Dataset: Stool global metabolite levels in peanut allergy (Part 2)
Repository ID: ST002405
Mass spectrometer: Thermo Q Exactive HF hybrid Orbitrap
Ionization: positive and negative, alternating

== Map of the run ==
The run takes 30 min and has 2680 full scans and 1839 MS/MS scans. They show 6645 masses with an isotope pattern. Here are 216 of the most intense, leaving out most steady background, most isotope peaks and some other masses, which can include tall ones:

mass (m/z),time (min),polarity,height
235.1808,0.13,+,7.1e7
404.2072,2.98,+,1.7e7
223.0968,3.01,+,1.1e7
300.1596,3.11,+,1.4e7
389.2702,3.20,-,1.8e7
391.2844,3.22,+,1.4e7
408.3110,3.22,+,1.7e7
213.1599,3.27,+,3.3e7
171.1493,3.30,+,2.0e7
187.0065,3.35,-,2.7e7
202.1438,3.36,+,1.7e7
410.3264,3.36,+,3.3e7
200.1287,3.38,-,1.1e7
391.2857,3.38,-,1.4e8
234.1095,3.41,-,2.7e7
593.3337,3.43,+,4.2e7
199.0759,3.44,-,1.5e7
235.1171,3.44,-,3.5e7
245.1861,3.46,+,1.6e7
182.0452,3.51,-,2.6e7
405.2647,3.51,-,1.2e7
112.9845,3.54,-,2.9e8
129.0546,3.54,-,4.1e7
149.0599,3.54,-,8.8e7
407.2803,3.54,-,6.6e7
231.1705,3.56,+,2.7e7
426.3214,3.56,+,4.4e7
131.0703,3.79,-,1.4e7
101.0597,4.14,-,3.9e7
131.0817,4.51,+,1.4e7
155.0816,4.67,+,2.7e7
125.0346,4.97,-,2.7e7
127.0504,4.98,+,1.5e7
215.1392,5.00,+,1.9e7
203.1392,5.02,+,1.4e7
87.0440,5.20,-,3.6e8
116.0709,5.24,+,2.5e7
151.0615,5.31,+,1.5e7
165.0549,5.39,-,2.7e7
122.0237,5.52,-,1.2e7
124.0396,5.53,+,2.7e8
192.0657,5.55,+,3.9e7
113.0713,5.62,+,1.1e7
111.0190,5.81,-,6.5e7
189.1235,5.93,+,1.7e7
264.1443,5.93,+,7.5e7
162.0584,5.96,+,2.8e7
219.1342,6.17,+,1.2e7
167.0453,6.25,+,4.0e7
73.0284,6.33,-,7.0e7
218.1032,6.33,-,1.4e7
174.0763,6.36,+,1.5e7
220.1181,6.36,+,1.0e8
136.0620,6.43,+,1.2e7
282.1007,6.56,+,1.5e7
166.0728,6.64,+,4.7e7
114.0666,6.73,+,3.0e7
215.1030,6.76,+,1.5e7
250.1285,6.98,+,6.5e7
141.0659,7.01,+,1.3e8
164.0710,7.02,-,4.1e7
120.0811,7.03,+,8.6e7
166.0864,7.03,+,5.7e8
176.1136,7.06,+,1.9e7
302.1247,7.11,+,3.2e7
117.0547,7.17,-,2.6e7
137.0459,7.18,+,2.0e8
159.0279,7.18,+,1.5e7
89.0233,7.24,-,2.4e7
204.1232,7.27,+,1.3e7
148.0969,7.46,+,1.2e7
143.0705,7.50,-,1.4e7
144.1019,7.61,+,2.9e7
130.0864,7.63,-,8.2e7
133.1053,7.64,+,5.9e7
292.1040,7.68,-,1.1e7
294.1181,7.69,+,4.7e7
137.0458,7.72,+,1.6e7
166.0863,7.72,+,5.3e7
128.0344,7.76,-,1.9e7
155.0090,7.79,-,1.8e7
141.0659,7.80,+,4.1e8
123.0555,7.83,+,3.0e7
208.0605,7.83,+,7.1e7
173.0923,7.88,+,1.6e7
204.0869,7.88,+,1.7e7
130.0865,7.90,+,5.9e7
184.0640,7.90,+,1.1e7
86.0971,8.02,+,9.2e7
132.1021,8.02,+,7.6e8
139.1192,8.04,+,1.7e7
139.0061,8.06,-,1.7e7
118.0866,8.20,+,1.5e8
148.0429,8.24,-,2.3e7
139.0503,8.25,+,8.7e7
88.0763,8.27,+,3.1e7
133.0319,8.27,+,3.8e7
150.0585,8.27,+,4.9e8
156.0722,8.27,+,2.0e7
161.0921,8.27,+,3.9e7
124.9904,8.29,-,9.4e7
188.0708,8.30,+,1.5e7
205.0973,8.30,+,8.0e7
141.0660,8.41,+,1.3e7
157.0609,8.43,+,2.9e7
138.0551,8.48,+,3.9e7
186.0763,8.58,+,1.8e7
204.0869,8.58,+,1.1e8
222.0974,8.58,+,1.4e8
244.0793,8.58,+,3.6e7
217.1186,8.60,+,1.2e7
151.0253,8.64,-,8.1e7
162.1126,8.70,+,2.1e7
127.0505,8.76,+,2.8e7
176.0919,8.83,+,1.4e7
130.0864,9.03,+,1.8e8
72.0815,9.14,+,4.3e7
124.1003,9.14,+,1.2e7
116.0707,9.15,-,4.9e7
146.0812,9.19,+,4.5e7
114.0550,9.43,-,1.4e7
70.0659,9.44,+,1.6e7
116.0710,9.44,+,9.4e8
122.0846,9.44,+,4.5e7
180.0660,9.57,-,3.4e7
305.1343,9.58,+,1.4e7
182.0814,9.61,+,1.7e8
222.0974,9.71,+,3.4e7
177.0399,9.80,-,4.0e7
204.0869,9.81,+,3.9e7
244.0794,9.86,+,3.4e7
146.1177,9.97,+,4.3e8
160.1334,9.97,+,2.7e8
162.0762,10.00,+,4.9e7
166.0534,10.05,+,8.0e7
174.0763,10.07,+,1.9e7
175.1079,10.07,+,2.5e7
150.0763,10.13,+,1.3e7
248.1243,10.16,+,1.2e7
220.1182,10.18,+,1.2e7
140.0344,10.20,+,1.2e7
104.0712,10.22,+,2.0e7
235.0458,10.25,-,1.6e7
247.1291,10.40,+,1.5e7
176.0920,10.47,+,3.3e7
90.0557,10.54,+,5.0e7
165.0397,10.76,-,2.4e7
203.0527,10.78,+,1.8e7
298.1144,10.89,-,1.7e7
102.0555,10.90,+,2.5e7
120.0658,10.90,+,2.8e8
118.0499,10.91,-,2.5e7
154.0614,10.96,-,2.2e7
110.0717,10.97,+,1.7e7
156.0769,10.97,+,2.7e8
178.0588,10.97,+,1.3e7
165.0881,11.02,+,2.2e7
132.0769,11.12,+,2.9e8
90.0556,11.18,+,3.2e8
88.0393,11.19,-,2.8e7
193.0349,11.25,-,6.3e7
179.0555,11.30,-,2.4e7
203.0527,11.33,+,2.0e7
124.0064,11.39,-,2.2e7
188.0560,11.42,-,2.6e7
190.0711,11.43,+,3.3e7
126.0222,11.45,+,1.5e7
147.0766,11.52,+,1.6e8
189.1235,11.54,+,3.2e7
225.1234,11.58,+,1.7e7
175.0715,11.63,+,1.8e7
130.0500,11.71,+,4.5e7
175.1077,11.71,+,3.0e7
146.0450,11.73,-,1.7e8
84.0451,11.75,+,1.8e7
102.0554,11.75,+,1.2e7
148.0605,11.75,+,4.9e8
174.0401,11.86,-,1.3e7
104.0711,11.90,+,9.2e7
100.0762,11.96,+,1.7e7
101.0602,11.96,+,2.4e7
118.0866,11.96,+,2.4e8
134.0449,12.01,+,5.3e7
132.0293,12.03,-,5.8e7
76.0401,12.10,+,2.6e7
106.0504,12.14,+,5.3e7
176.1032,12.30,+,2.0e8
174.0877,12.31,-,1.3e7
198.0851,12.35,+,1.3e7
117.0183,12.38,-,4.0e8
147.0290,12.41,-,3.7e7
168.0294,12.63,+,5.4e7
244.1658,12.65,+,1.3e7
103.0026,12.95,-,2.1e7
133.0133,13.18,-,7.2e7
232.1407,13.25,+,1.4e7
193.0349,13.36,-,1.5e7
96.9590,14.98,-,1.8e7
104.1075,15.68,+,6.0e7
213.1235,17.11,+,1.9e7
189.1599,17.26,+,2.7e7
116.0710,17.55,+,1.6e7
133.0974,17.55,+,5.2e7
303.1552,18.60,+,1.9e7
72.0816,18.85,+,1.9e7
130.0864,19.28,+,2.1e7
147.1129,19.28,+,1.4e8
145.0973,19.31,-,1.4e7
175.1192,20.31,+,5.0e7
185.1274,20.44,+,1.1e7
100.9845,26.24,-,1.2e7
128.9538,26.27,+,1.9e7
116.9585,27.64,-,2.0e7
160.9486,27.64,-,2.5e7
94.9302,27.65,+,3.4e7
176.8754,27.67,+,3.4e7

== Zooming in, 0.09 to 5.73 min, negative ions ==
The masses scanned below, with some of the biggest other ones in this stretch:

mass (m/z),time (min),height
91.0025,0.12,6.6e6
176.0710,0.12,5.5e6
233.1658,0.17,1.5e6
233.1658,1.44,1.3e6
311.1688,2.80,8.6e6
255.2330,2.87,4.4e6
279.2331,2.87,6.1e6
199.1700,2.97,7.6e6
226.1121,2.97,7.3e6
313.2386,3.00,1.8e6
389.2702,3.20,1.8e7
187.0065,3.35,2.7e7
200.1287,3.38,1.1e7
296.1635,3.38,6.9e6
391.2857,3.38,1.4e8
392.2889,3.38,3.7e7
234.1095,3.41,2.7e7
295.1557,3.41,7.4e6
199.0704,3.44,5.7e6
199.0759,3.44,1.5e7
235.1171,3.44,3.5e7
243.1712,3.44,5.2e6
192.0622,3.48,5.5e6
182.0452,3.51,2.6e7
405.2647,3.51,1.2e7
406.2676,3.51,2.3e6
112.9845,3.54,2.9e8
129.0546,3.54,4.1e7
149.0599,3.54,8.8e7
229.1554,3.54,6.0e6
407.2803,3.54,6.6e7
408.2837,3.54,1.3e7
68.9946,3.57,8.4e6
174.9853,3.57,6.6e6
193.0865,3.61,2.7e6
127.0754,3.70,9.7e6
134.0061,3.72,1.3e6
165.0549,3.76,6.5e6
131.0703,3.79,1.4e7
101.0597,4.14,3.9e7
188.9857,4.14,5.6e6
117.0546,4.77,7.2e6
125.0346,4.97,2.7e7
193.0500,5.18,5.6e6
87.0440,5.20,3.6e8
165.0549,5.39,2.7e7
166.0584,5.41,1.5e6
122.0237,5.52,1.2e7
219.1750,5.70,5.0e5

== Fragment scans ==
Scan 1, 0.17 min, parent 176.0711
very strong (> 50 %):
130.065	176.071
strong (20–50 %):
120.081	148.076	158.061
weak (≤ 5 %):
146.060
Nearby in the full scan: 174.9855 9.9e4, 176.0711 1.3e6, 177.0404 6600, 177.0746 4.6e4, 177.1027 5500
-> Precursor loses H2O to 158.061, CO to 148.076, CH2O2 to 130.065.

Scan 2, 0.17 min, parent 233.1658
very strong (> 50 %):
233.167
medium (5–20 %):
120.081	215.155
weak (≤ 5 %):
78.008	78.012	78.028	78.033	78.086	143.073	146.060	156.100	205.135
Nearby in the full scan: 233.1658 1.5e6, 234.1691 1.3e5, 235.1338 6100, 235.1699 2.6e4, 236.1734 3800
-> C14H21N2O-; most likely C14H22N2O as [M-H]-. No structure assigned.

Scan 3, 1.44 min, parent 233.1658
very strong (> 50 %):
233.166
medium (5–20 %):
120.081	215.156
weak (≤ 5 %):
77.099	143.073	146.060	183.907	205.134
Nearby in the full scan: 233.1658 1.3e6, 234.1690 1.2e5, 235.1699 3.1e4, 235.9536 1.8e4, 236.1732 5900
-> C14H21N2O-; most likely C14H22N2O as [M-H]-. No structure assigned.

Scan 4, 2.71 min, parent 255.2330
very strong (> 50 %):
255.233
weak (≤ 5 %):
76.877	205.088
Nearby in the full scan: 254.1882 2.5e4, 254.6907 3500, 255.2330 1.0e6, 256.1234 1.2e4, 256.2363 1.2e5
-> Composition C16H31O2-; not identified further. A better scan would help confirm this.

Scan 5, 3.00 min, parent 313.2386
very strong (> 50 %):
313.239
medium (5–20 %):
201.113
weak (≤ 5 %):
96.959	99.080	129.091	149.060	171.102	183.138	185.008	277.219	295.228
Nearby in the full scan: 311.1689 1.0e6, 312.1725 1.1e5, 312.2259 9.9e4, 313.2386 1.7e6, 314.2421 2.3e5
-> Composition C18H33O4-; not identified further. Confidence 0.98. Likely class: Fatty Acyls. A better scan would help confirm this.
Peak assignments:
- 313.239: precursor
- 295.228: C18H31O3- (loss of H2O)
- 277.219: C18H29O2- (loss of 2 H2O)
- 201.113: C10H17O4-
- 183.138: C11H19O2-
- 149.060: C9H9O2-
- 129.091: C7H13O2-

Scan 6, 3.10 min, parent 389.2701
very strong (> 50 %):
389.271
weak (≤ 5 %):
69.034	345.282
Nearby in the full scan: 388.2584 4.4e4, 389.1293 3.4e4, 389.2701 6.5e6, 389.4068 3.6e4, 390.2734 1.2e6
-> Composition C24H37O4-; not identified further.

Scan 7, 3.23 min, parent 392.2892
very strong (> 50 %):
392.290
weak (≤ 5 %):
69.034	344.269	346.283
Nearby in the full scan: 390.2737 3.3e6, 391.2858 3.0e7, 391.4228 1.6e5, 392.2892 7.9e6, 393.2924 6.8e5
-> Best ion formula, uncertain: C24H39O4-. The selected precursor is its M+1 isotope peak.

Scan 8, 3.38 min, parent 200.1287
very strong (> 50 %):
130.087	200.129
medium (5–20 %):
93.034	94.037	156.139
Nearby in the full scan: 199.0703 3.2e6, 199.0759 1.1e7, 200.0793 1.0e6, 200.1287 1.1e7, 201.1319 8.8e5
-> Best ion formula, uncertain: C10H18NO3-. This spectrum alone may not be enough to confirm it. Confidence 0.65.
Peak assignments:
- 200.129: precursor
- 156.139: C9H18NO- (loss of CO2)
- 130.087: C6H12NO2- (loss of C4H6O)
Chance of each structure for C10H19NO3 [M-H]-:
- C4:0 N-Acyl Leucine, CCCC(=O)NC(CC(C)C)C(=O)O 0.14
- N-butyryl-isoleucine, CCCC(=O)NC(C(=O)O)C(C)CC 0.03
- none of these 0.83

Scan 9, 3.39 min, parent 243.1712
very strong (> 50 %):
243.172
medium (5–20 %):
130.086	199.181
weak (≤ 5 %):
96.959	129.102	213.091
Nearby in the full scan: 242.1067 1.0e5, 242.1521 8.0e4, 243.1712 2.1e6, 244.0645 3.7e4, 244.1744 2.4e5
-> Best ion formula, uncertain: C12H23N2O3-. This spectrum alone may not be enough to confirm it. Confidence 0.81.
Peak assignments:
- 243.172: precursor
- 199.181: C11H23N2O- (loss of CO2)
Chance of each structure for C12H24N2O3 [M-H]-:
- H-Leu-Ile-OH, CCC(C)C(NC(=O)C(N)CC(C)C)C(=O)O 0.05
- H-Ile-Leu-OH, CCC(C)C(N)C(=O)NC(CC(C)C)C(=O)O 0.03
- Leucylleucine, CC(C)CC(N)C(=O)NC(CC(C)C)C(=O)O 0.03
- none of these 0.89

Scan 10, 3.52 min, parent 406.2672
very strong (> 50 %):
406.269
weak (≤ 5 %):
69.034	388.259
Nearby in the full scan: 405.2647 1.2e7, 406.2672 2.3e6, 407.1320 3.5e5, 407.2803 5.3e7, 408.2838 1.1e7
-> Best ion formula, uncertain: C24H37O5-. The selected precursor is its M+1 isotope peak.

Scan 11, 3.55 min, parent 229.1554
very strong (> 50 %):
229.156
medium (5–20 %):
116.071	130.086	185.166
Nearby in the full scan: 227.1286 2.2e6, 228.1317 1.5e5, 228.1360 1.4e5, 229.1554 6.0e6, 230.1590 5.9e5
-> C11H21N2O3-; most likely C11H22N2O3 as [M-H]-. No structure assigned. Confidence 0.93. Likely class: Carboxylic acids and derivatives. A better scan would help confirm this.
Peak assignments:
- 229.156: precursor
- 185.166: C10H21N2O- (loss of CO2)
Chance of each structure for C11H22N2O3 [M-H]-:
- Leucylvaline, CC(C)CC(N)C(=O)NC(C(=O)O)C(C)C 0.24
- H-Ile-Val-OH, CCC(C)C(N)C(=O)NC(C(=O)O)C(C)C 0.10
- none of these 0.66

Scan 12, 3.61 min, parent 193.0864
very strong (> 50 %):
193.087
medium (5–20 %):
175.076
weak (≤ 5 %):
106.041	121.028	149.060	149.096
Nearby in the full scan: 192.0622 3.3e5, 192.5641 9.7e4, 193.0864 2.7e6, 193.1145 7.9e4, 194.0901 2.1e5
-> Best ion formula, uncertain: C11H13O3-. Confidence 0.62.
Peak assignments:
- 193.087: precursor
- 175.076: C11H11O2- (loss of H2O)
- 149.096: C10H13O- (loss of CO2)
- 149.060: C9H9O2- (loss of C2H4O)

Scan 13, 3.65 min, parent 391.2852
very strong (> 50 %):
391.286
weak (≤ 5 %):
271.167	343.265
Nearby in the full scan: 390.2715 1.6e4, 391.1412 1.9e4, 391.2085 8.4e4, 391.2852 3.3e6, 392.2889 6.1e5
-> Composition C24H39O4-; not identified further. A better scan would help confirm this.

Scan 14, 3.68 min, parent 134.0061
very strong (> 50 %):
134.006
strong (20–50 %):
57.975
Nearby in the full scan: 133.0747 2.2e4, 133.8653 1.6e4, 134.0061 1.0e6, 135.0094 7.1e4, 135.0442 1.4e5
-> Reads as inorganic or metal-containing ion. Confidence 0.65.

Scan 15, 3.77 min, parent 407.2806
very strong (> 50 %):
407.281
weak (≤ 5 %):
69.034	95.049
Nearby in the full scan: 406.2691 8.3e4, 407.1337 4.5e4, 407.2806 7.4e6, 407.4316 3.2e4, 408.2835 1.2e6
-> Best ion formula, uncertain: C24H39O5-.

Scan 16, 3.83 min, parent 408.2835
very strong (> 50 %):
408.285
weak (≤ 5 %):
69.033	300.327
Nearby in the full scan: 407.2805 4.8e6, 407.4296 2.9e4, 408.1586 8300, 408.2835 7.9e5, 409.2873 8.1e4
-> Best ion formula, uncertain: C24H39O5-. The selected precursor is its M+1 isotope peak.

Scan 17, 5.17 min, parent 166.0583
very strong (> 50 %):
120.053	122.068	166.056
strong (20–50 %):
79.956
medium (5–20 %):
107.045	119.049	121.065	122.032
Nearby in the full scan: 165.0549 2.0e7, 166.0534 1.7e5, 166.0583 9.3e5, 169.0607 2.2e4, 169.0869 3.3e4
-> Precursor loses CO2 to 122.068, CH2O2 to 120.053.

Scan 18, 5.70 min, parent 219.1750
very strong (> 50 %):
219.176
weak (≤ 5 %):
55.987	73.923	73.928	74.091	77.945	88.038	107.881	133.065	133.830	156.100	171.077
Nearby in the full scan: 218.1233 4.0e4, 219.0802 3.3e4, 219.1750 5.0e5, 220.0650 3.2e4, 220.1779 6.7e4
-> Best ion formula, uncertain: C15H23O-. A better scan would help confirm this.

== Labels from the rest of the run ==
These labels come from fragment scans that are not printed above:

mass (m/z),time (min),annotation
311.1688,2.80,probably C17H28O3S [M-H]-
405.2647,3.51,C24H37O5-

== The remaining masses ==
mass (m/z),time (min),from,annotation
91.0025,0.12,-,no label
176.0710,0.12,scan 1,no label
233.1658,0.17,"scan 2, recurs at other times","probably C14H22N2O [M-H]- (perhaps background, or a peak's tail)"
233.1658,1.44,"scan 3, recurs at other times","probably C14H22N2O [M-H]- (perhaps background, or a peak's tail)"
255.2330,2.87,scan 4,probably C16H31O2-
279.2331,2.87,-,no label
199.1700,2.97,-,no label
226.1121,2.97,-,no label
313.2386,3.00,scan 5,probably C18H33O4-
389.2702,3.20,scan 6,probably C24H37O4-
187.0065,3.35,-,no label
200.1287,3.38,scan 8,tentatively C10H18NO3-
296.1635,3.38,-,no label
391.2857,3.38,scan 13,probably C24H39O4-
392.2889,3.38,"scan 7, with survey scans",probably an isotope peak of 391.2857
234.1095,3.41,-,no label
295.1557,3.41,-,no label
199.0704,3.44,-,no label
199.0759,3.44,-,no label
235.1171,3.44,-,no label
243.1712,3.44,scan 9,tentatively C12H23N2O3-
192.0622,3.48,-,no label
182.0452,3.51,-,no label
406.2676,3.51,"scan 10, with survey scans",probably an isotope peak of 405.2647
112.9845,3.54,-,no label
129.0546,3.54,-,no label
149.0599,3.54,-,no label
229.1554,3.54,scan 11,probably C11H22N2O3 [M-H]-
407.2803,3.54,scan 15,tentatively C24H39O5-
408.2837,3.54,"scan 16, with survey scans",probably an isotope peak of 407.2803
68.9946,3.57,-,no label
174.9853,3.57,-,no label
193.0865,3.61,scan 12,tentatively C11H13O3-
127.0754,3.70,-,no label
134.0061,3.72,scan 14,probably an inorganic or metal-containing ion
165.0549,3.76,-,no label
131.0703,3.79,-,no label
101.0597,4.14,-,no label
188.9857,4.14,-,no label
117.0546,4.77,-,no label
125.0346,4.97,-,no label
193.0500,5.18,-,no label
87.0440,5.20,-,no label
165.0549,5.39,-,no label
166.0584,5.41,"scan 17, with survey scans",probably an isotope peak of 165.0549
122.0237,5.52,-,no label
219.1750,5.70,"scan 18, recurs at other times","tentatively C15H23O- (perhaps background, or a peak's tail)"